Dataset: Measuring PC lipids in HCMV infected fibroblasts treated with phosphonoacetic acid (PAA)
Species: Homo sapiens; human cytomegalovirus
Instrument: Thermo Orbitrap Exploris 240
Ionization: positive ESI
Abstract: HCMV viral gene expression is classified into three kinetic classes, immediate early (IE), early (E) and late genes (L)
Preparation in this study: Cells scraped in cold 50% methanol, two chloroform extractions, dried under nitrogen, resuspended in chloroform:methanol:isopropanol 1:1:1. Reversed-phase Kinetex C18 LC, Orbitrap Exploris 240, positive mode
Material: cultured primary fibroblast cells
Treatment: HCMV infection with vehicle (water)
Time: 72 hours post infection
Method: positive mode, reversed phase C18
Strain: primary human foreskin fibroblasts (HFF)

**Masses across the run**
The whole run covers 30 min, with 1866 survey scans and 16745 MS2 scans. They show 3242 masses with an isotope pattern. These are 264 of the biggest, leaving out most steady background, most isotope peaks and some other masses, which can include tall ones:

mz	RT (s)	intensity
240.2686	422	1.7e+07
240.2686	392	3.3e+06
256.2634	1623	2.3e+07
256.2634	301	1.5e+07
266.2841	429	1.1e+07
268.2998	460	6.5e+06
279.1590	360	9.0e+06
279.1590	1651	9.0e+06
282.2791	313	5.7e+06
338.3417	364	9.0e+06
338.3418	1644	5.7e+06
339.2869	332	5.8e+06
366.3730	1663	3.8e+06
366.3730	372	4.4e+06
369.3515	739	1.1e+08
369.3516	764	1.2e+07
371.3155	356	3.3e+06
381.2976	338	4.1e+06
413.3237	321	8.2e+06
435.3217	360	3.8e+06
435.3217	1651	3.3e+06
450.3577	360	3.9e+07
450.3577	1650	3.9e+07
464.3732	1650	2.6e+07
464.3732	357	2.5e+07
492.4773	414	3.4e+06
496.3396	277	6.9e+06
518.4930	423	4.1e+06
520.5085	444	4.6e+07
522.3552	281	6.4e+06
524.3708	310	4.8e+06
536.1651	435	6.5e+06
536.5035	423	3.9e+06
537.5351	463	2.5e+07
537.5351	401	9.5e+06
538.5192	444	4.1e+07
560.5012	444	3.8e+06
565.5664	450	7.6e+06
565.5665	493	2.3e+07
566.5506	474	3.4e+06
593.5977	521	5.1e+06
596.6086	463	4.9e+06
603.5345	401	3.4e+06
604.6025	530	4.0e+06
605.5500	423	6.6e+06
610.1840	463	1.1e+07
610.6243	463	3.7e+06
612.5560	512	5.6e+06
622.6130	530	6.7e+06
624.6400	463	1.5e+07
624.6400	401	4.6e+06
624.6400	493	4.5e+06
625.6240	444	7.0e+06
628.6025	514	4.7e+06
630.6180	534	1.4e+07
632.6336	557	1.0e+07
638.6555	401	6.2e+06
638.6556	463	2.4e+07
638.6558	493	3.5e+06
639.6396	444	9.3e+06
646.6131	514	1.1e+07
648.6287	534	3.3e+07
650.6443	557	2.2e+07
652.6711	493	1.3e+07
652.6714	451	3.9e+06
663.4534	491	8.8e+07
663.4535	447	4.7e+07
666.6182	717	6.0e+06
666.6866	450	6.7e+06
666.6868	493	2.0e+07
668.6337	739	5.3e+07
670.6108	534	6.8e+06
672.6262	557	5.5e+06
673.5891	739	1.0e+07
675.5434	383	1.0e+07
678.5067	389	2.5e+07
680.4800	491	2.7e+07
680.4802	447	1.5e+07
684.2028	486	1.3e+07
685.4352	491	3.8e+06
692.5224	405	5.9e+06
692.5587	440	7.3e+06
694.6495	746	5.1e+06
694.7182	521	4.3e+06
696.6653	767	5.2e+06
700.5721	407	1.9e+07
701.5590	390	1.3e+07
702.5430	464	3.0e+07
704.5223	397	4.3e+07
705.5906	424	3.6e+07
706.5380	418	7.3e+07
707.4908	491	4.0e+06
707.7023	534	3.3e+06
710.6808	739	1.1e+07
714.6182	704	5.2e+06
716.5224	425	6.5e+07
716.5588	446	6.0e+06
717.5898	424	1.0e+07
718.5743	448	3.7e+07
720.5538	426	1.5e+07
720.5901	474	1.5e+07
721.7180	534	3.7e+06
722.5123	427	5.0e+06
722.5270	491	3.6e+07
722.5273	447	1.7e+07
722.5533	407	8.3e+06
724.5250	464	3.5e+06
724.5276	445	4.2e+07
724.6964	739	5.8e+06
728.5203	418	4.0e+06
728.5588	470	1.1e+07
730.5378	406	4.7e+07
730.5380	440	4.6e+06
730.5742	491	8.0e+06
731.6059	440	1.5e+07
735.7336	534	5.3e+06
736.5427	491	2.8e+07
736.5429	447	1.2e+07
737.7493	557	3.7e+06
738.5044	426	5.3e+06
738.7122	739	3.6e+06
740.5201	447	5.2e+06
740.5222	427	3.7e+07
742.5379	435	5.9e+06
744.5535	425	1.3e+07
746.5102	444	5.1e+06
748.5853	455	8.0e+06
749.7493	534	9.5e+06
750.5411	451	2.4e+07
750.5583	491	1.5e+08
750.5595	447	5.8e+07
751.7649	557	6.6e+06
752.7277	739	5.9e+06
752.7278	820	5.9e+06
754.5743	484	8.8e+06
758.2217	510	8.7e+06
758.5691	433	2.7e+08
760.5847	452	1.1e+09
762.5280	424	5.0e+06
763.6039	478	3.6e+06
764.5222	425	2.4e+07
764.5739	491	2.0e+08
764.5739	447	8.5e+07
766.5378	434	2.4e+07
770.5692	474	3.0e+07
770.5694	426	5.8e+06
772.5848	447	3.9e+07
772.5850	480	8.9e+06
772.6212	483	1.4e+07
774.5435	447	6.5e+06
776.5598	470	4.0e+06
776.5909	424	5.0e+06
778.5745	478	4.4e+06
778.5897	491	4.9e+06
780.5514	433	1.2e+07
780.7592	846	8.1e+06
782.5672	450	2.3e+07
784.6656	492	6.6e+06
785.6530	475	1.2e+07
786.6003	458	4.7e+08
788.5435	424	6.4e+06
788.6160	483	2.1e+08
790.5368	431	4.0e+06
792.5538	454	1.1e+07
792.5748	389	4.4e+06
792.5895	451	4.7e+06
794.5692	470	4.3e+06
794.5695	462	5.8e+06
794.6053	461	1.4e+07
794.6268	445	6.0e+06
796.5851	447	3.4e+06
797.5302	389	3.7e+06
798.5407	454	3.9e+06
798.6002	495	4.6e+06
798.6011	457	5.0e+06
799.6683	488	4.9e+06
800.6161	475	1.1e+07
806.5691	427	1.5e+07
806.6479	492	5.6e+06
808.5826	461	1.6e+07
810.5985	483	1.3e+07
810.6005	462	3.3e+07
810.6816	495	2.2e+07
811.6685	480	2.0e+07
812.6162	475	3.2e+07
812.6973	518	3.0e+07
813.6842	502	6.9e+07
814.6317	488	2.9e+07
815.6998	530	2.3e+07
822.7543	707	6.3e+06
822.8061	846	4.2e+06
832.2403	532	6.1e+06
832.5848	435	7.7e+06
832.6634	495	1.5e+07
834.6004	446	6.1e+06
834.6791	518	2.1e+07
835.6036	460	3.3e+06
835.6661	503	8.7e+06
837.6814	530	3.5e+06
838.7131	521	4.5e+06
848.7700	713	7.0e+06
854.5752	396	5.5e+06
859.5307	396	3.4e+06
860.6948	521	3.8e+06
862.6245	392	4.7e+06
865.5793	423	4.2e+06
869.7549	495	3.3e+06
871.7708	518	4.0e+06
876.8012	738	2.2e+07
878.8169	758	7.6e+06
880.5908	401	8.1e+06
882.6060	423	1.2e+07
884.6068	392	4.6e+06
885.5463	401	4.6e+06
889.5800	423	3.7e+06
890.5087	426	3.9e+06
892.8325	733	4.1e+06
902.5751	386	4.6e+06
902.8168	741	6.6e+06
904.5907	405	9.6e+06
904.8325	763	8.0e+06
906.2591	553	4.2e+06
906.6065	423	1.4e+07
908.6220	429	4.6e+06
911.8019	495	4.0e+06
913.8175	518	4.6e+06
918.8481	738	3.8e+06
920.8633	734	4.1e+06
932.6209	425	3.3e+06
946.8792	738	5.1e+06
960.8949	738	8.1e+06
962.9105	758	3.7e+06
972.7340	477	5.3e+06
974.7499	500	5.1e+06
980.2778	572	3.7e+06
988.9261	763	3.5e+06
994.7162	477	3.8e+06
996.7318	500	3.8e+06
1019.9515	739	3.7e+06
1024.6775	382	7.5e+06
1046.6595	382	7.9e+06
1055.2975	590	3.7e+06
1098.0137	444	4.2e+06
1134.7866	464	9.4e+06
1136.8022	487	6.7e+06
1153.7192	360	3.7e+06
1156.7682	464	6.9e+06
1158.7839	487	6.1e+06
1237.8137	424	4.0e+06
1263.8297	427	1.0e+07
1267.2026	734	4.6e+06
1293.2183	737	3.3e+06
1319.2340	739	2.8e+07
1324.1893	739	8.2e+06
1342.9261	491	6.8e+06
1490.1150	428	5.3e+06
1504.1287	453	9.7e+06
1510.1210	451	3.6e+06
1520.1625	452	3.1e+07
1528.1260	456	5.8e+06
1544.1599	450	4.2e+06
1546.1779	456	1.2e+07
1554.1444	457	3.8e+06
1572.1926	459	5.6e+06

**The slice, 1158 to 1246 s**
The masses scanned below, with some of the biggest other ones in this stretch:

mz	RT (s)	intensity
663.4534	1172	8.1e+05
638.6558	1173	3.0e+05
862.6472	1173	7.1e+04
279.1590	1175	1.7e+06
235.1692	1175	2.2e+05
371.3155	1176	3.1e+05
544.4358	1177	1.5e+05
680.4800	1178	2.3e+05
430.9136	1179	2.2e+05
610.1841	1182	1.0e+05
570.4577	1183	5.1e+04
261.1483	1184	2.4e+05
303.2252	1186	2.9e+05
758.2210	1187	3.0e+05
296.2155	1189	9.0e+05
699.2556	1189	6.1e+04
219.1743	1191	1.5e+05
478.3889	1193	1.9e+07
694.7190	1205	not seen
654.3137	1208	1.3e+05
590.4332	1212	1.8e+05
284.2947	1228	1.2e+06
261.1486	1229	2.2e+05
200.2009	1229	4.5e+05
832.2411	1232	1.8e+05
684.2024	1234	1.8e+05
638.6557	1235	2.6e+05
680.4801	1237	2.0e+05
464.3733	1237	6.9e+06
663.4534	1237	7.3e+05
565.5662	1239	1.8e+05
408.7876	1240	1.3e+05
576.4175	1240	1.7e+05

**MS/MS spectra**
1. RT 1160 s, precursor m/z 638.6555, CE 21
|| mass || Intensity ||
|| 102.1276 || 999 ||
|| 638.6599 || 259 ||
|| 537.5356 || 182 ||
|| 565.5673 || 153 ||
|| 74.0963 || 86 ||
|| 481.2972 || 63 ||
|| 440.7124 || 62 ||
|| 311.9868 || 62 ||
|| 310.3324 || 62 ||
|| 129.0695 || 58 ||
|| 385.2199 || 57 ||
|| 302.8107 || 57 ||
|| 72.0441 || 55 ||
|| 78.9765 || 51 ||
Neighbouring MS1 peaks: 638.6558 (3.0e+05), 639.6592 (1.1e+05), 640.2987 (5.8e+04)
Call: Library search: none. Ranked ion formulas (unconfirmed): C40H84N3O2+, score 0.61. Assuming C40H84N3O2+: peaks explained: 565.5673 C36H73N2O2+, 537.5356 C34H69N2O2+, 129.0695 C10H9+, 102.1276 C6H16N+, 74.0963 C4H12N+, 72.0441 C3H6NO+.

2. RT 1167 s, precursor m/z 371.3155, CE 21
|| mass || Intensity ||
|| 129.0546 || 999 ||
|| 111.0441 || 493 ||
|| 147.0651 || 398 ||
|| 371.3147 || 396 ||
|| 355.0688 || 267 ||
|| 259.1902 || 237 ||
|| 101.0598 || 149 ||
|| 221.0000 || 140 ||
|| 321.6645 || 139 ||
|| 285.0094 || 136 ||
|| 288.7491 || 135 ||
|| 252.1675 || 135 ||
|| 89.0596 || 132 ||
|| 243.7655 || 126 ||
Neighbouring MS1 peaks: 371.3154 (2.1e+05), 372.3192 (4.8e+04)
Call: Likely Di(2-ethylhexyl) adipate, CCCCC(CC)COC(=O)CCCCC(=O)OCC(CC)CCCC (C22H42O4, [M+H]+). Likely class: Fatty Acyls.
Peak formulas, by exact mass:
- 101.0598 = C5H9O2+
- 111.0441 = C6H7O2+
- 129.0546 = C6H9O3+
- 147.0651 = C6H11O4+
- 259.1902 = C14H27O4+
- 371.3147 = precursor
Candidates for C22H42O4 [M+H]+, with the chance of each:
- Di(2-ethylhexyl) adipate, CCCCC(CC)COC(=O)CCCCC(=O)OCC(CC)CCCC (87%)
- Dioctyl adipate, CCCCCCCCOC(=O)CCCCC(=O)OCCCCCCCC (3%)
- something else (10%)

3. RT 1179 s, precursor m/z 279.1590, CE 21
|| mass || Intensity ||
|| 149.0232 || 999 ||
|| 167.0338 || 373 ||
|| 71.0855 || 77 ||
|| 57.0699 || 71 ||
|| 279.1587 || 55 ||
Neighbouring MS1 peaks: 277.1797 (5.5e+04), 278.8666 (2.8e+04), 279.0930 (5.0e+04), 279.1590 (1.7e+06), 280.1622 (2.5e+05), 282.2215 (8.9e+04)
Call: Tentatively MEHP, CCCCC(CC)COC(=O)c1ccccc1C(=O)O (C16H22O4, [M+H]+). Likely class: Benzene and substituted derivatives.
Peak formulas, by exact mass:
- 57.0699 = C4H9+
- 71.0855 = C5H11+
- 149.0232 = C8H5O3+
- 167.0338 = C8H7O4+
- 279.1587 = precursor
Candidates for C16H22O4 [M+H]+, with the chance of each:
- MEHP, CCCCC(CC)COC(=O)c1ccccc1C(=O)O (67%)
- Octyl hydrogen phthalate, CCCCCCCCOC(=O)c1ccccc1C(=O)O (4%)
- something else (29%)

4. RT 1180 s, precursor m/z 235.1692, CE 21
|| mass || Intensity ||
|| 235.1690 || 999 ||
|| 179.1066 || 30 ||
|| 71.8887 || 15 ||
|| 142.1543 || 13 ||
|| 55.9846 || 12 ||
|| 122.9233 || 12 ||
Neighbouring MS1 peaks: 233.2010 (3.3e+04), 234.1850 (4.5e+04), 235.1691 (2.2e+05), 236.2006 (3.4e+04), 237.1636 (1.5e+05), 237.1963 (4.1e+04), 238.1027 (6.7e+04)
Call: Tentative composition C15H23O2+.

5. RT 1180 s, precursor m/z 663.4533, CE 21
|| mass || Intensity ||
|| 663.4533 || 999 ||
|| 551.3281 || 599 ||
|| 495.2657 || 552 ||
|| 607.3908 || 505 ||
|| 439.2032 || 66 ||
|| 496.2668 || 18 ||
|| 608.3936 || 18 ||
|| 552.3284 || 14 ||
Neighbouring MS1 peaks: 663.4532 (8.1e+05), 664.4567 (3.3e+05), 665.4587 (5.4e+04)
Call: Likely Tris(2,4-di-tert-butylphenyl)phosphate, CC(C)(C)c1ccc(OP(=O)(Oc2ccc(C(C)(C)C)cc2C(C)(C)C)Oc2ccc(C(C)(C)C)cc2C(C)(C)C)c(C(C)(C)C)c1 (C42H63O4P, [M+H]+). Likely class: Organic phosphoric acids and derivatives.
Peak formulas, by exact mass:
- 439.2032 = C26H32O4P+
- 495.2657 = C30H40O4P+
- 551.3281 = C34H48O4P+
- 607.3908 = C38H56O4P+ (C4H8 lost)
- 663.4533 = precursor
Candidates for C42H63O4P [M+H]+, with the chance of each:
- Tris(2,4-di-tert-butylphenyl)phosphate, CC(C)(C)c1ccc(OP(=O)(Oc2ccc(C(C)(C)C)cc2C(C)(C)C)Oc2ccc(C(C)(C)C)cc2C(C)(C)C)c(C(C)(C)C)c1 (81%)
- something else (19%)

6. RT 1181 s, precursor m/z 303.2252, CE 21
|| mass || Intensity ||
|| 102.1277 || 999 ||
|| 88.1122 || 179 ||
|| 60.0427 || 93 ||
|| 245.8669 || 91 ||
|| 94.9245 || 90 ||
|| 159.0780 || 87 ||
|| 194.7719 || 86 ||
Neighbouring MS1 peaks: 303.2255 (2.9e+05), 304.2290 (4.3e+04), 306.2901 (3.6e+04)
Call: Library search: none. No confident formula.

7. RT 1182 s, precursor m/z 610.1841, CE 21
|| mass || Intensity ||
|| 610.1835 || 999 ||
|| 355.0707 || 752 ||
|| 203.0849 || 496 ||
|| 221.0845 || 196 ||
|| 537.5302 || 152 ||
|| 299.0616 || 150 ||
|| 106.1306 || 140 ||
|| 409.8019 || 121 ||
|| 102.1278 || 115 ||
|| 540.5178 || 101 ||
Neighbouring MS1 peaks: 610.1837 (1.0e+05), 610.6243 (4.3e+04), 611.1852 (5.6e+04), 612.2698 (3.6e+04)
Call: Likely siloxane background ion.

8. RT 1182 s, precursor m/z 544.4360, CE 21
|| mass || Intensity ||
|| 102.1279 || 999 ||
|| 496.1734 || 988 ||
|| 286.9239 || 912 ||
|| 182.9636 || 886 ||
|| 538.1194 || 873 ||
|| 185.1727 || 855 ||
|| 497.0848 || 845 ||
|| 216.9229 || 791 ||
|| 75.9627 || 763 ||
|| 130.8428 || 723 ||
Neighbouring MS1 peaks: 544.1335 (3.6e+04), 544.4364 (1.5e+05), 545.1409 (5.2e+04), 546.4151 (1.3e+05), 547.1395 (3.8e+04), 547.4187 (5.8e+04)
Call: Tentative composition C34H58NO4+. Some main peaks are unassigned, so the spectrum may be mixed.

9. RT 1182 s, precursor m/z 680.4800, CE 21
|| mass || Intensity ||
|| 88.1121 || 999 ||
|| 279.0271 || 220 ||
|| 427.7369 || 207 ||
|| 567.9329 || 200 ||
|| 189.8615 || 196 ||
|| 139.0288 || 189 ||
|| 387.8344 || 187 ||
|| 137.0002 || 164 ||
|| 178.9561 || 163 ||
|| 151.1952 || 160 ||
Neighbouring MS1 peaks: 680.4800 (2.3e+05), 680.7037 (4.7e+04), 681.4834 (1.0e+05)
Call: Composition C42H67NO4P+; not identified further. Another ion of the same compound would help confirm this. Some main peaks are unassigned, so the spectrum may be mixed.

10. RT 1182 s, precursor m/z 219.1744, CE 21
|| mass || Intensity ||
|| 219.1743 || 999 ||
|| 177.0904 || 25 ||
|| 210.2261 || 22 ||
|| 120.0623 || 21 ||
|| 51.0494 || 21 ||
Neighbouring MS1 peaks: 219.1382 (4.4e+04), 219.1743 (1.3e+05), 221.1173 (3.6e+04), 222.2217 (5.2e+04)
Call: Tentative composition C15H23O+. This scan alone may not settle the call.

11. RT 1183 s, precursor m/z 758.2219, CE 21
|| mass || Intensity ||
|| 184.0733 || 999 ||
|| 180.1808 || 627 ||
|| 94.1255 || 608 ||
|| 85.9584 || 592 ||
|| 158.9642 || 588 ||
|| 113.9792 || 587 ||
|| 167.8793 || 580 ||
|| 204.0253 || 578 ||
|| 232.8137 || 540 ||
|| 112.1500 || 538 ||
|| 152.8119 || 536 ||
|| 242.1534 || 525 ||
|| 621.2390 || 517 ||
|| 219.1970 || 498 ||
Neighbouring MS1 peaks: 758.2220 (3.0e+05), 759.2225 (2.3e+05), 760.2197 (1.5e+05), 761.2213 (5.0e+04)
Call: Likely siloxane background ion. This scan alone may not settle the call.

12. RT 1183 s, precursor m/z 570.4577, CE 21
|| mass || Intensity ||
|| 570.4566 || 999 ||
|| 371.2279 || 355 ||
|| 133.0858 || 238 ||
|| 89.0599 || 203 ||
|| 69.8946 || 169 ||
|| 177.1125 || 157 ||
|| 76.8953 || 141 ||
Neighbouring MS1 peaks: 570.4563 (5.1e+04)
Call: C29H64NO9+; most likely C29H60O9 as [M+NH4]+. No structure assigned.
Peak formulas, by exact mass:
- 89.0599 = C4H9O2+
- 133.0858 = C6H13O3+
- 177.1125 = C8H17O4+
- 371.2279 = C16H35O9+
- 570.4566 = precursor
Candidates for C29H60O9 [M+NH4]+, with the chance of each:
- CCCCCCCCCCCC(C)OCCOCCOCCOCCOCCOCCOCCOCCO (24%)
- CCCCCCCCCCCCCOCCOCCOCCOCCOCCOCCOCCOCCO (4%)
- CCCCCCCCCCC(CC)OCCOCCOCCOCCOCCOCCOCCOCCO (in silico) (3%)
- something else (69%)

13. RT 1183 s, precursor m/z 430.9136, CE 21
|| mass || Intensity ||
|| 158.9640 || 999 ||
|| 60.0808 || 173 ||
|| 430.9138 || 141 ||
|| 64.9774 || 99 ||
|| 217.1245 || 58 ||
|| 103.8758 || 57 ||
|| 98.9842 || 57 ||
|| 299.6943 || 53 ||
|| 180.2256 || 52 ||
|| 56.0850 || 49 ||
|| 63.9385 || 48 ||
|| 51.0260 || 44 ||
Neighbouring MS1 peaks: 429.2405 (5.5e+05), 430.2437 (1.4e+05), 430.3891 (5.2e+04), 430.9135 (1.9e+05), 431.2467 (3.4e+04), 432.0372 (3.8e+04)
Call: Likely salt cluster ion. This scan alone may not settle the call. The spectrum may be mixed.

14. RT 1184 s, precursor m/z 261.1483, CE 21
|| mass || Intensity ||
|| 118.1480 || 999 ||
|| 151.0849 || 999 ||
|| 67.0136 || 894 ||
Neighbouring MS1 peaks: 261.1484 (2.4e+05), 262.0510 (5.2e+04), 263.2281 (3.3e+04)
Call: Tentative composition C16H21O3+. Another ion of the same compound would help confirm this.

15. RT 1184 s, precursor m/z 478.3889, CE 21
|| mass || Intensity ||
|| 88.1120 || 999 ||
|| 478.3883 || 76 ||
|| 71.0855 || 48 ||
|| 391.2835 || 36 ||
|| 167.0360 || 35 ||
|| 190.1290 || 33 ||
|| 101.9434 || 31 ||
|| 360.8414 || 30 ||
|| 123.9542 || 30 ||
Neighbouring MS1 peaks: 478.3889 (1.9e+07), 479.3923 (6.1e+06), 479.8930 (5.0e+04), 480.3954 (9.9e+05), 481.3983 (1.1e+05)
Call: Tentative composition C29H52NO4+.
Peak formulas, by exact mass:
- 71.0855 = C5H11+
- 88.1120 = C5H14N+
- 478.3883 = precursor

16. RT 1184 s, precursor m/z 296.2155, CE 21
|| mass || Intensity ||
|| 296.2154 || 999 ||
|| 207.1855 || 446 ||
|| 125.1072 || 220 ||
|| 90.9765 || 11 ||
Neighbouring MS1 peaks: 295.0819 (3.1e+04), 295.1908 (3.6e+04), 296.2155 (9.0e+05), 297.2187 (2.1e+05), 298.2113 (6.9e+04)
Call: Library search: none. Ranked ion formulas (unconfirmed): C16H30N3S+, score 0.87. The first would be C16H29N3S as [M+H]+. Assuming C16H30N3S+: peaks explained: 207.1855 C13H23N2+, 125.1072 C7H13N2+.

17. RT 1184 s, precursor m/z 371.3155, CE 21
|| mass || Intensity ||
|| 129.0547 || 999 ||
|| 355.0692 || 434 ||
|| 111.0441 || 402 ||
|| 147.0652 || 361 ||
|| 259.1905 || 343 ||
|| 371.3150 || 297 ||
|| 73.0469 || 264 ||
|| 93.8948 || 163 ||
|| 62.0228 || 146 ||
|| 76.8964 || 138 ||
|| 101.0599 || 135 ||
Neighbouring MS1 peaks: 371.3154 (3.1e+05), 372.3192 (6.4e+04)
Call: Likely Di(2-ethylhexyl) adipate, CCCCC(CC)COC(=O)CCCCC(=O)OCC(CC)CCCC (C22H42O4, [M+H]+). Likely class: Fatty Acyls.
Peak formulas, by exact mass:
- 101.0599 = C5H9O2+
- 111.0441 = C6H7O2+
- 129.0547 = C6H9O3+
- 147.0652 = C6H11O4+
- 259.1905 = C14H27O4+
- 371.3150 = precursor
Candidates for C22H42O4 [M+H]+, with the chance of each:
- Di(2-ethylhexyl) adipate, CCCCC(CC)COC(=O)CCCCC(=O)OCC(CC)CCCC (88%)
- Dioctyl adipate, CCCCCCCCOC(=O)CCCCC(=O)OCCCCCCCC (3%)
- something else (9%)

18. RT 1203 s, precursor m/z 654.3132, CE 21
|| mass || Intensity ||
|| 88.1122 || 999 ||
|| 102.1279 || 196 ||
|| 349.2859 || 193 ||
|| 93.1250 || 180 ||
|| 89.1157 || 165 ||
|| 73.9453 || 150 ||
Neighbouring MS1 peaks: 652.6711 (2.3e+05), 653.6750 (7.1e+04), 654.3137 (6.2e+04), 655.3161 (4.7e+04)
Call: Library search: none. No confident formula. The spectrum may be mixed.

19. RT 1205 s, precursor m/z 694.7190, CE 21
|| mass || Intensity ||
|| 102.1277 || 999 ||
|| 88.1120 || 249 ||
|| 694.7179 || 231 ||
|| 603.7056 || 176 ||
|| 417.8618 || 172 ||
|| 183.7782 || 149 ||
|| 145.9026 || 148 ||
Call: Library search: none. No confident formula.

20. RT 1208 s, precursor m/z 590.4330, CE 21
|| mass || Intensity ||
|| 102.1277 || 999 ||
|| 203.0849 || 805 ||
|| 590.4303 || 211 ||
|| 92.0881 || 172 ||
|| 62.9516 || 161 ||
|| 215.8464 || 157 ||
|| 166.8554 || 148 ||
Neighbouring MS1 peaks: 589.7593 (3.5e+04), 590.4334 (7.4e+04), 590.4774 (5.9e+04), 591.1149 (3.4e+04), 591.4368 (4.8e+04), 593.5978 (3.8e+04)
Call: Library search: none. Ranked ion formulas (unconfirmed): C35H61NO4P+, score 0.17. The spectrum may be mixed.

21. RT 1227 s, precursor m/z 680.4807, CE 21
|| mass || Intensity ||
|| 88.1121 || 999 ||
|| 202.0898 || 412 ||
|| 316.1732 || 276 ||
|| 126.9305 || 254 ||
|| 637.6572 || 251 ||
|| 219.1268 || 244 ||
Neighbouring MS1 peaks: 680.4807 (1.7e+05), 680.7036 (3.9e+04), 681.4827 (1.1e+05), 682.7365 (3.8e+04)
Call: Composition C42H67NO4P+; not identified further. Another ion of the same compound would help confirm this.

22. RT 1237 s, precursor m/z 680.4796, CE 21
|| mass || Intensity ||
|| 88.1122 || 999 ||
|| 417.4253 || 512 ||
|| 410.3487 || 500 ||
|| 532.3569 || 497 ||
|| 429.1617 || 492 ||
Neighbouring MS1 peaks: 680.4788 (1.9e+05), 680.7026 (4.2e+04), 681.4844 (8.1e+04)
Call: Composition C42H67NO4P+; not identified further. Another ion of the same compound would help confirm this.

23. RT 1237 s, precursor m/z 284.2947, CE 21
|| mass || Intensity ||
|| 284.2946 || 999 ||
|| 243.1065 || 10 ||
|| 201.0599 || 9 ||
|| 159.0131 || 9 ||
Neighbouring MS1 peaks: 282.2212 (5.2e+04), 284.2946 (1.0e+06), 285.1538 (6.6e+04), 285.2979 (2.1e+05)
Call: Tentative composition C18H38NO+. May be an in-source fragment.

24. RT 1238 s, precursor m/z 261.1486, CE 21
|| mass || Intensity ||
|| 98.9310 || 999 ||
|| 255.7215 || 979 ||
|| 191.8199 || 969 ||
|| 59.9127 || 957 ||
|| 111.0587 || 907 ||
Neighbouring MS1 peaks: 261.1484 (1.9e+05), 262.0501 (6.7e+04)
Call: Composition C16H21O3+; not identified further. Another ion of the same compound would help confirm this. Some main peaks are unassigned, so the spectrum may be mixed.

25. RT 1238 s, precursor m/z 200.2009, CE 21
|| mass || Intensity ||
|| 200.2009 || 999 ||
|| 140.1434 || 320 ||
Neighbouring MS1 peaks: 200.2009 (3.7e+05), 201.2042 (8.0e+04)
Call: C12H26NO+; most likely C12H25NO as [M+H]+. No structure assigned.
Peak formulas, by exact mass:
- 140.1434 = C9H18N+ (C3H8O lost)
- 200.2009 = precursor

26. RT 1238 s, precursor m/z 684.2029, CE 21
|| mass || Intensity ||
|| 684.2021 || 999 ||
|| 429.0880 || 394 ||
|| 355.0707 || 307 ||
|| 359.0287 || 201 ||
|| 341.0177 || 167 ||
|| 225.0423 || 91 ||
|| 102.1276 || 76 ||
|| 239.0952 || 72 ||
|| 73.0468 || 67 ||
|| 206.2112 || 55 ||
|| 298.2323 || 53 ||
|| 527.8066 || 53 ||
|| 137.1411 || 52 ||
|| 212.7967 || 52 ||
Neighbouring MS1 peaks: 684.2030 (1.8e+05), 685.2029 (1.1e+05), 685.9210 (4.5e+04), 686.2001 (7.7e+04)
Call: Likely siloxane background ion.

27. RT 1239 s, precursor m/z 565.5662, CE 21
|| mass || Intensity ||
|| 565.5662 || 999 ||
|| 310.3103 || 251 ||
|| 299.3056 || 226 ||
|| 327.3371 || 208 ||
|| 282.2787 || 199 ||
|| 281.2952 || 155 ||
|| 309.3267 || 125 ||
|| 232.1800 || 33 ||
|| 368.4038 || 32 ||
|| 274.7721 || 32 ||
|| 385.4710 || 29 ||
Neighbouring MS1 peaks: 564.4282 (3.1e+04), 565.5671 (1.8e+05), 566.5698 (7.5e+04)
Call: [M+H]+ of C36H72N2O2; probably N-[2-(hexadecanoylamino)ethyl]octadecanamide, CCCCCCCCCCCCCCCCCC(=O)NCCNC(=O)CCCCCCCCCCCCCCC or a near isomer.
Peak formulas, by exact mass:
- 281.2952 = C18H37N2+
- 282.2787 = C18H36NO+
- 299.3056 = C18H39N2O+
- 309.3267 = C20H41N2+
- 310.3103 = C20H40NO+
- 327.3371 = C20H43N2O+
- 565.5662 = precursor

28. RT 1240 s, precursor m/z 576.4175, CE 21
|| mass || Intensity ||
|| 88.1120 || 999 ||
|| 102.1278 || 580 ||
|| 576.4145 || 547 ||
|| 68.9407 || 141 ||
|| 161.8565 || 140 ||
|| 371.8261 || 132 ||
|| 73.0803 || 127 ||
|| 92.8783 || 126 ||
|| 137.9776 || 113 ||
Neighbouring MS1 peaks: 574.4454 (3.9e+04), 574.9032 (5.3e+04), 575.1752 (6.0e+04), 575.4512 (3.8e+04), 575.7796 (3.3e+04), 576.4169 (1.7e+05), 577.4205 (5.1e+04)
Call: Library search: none. No confident formula.

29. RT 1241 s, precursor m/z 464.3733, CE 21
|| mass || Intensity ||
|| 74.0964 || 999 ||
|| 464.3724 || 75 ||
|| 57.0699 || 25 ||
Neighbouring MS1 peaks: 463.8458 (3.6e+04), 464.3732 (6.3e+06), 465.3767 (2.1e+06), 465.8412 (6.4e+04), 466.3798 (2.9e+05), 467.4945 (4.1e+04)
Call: Tentative composition C28H50NO4+.
Peak formulas, by exact mass:
- 74.0964 = C4H12N+
- 464.3724 = precursor

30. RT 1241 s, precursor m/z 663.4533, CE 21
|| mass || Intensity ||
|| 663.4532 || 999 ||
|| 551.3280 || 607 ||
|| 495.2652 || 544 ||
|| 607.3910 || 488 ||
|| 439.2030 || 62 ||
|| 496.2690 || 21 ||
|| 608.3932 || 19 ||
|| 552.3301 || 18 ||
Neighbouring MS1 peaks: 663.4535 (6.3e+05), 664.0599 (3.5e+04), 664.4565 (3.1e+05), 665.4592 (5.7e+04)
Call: Likely Tris(2,4-di-tert-butylphenyl)phosphate, CC(C)(C)c1ccc(OP(=O)(Oc2ccc(C(C)(C)C)cc2C(C)(C)C)Oc2ccc(C(C)(C)C)cc2C(C)(C)C)c(C(C)(C)C)c1 (C42H63O4P, [M+H]+). Likely class: Organic phosphoric acids and derivatives.
Peak formulas, by exact mass:
- 439.2030 = C26H32O4P+
- 495.2652 = C30H40O4P+
- 551.3280 = C34H48O4P+
- 607.3910 = C38H56O4P+ (C4H8 lost)
- 663.4532 = precursor
Candidates for C42H63O4P [M+H]+, with the chance of each:
- Tris(2,4-di-tert-butylphenyl)phosphate, CC(C)(C)c1ccc(OP(=O)(Oc2ccc(C(C)(C)C)cc2C(C)(C)C)Oc2ccc(C(C)(C)C)cc2C(C)(C)C)c(C(C)(C)C)c1 (81%)
- something else (19%)

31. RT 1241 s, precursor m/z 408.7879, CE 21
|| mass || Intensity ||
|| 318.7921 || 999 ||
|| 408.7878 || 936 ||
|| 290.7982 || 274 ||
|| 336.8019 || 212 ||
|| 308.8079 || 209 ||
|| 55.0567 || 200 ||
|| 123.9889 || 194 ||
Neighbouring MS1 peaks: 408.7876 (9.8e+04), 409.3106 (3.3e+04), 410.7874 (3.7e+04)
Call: Likely inorganic or metal-containing ion.

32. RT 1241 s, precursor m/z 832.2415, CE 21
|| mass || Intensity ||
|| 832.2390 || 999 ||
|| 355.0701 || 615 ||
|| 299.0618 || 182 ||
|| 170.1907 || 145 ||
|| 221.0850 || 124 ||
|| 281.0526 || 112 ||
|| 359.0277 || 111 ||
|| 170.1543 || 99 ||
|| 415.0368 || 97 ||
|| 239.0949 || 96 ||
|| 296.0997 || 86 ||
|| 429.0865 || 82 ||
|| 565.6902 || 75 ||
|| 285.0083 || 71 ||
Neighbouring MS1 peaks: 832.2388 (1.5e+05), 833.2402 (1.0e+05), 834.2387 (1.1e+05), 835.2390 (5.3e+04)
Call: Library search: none. No confident formula.

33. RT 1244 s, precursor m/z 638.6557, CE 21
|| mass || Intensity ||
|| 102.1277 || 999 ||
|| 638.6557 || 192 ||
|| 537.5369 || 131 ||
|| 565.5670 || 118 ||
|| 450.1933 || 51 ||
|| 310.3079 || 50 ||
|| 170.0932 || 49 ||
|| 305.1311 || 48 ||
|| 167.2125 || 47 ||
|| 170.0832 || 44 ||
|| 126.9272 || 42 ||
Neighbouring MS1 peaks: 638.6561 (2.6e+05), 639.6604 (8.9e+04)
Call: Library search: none. Ranked ion formulas (unconfirmed): C40H84N3O2+, score 0.10.

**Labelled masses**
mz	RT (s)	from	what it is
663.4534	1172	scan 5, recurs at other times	likely Tris(2,4-di-tert-butylphenyl)phosphate, C42H63O4P [M+H]+, usually a lab contaminant (perhaps background, or a peak's tail)
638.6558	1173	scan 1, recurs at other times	no label (perhaps background, or a peak's tail)
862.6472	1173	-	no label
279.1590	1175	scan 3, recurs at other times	tentatively MEHP, C16H22O4 [M+H]+, usually a lab contaminant (perhaps background, or a peak's tail)
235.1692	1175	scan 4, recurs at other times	tentatively C15H23O2+ (perhaps background, or a peak's tail)
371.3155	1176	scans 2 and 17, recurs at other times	likely Di(2-ethylhexyl) adipate, C22H42O4 [M+H]+, usually a lab contaminant (perhaps background, or a peak's tail)
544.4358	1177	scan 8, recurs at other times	tentatively C34H58NO4+ (the spectrum may be mixed) (perhaps background, or a peak's tail)
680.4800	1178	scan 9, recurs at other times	probably C42H67NO4P+ (the spectrum may be mixed) (perhaps background, or a peak's tail)
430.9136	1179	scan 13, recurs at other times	probably a salt cluster ion (perhaps background, or a peak's tail)
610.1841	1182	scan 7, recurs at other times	probably a siloxane background ion (perhaps background, or a peak's tail)
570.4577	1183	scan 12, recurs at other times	probably C29H60O9 [M+NH4]+ (perhaps background, or a peak's tail)
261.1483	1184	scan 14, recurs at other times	tentatively C16H21O3+ (perhaps background, or a peak's tail)
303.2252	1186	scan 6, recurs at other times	no label (perhaps background, or a peak's tail)
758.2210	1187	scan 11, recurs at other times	probably a siloxane background ion (perhaps background, or a peak's tail)
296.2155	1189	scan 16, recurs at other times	no label (perhaps background, or a peak's tail)
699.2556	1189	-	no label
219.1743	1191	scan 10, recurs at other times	tentatively C15H23O+ (perhaps background, or a peak's tail)
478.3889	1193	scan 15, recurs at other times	tentatively C29H52NO4+ (perhaps background, or a peak's tail)
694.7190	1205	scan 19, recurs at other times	no label (perhaps background, or a peak's tail)
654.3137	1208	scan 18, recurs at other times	no label (perhaps background, or a peak's tail)
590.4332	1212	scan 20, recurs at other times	no label (perhaps background, or a peak's tail)
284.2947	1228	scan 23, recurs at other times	tentatively C18H38NO+ (perhaps background, or a peak's tail)
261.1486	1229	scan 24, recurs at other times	probably C16H21O3+ (the spectrum may be mixed) (perhaps background, or a peak's tail)
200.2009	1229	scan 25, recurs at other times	probably C12H25NO [M+H]+ (perhaps background, or a peak's tail)
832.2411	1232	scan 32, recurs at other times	no label (perhaps background, or a peak's tail)
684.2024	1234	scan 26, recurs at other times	probably a siloxane background ion (perhaps background, or a peak's tail)
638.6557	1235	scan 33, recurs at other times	no label (perhaps background, or a peak's tail)
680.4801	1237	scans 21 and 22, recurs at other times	probably C42H67NO4P+ (perhaps background, or a peak's tail)
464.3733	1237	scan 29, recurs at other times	tentatively C28H50NO4+ (perhaps background, or a peak's tail)
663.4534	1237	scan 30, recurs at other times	likely Tris(2,4-di-tert-butylphenyl)phosphate, C42H63O4P [M+H]+, usually a lab contaminant (perhaps background, or a peak's tail)
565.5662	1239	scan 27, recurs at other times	likely N-[2-(hexadecanoylamino)ethyl]octadecanamide or an isomer, C36H72N2O2 [M+H]+, usually a lab contaminant (perhaps background, or a peak's tail)
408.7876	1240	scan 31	probably an inorganic or metal-containing ion
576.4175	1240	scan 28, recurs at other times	no label (perhaps background, or a peak's tail)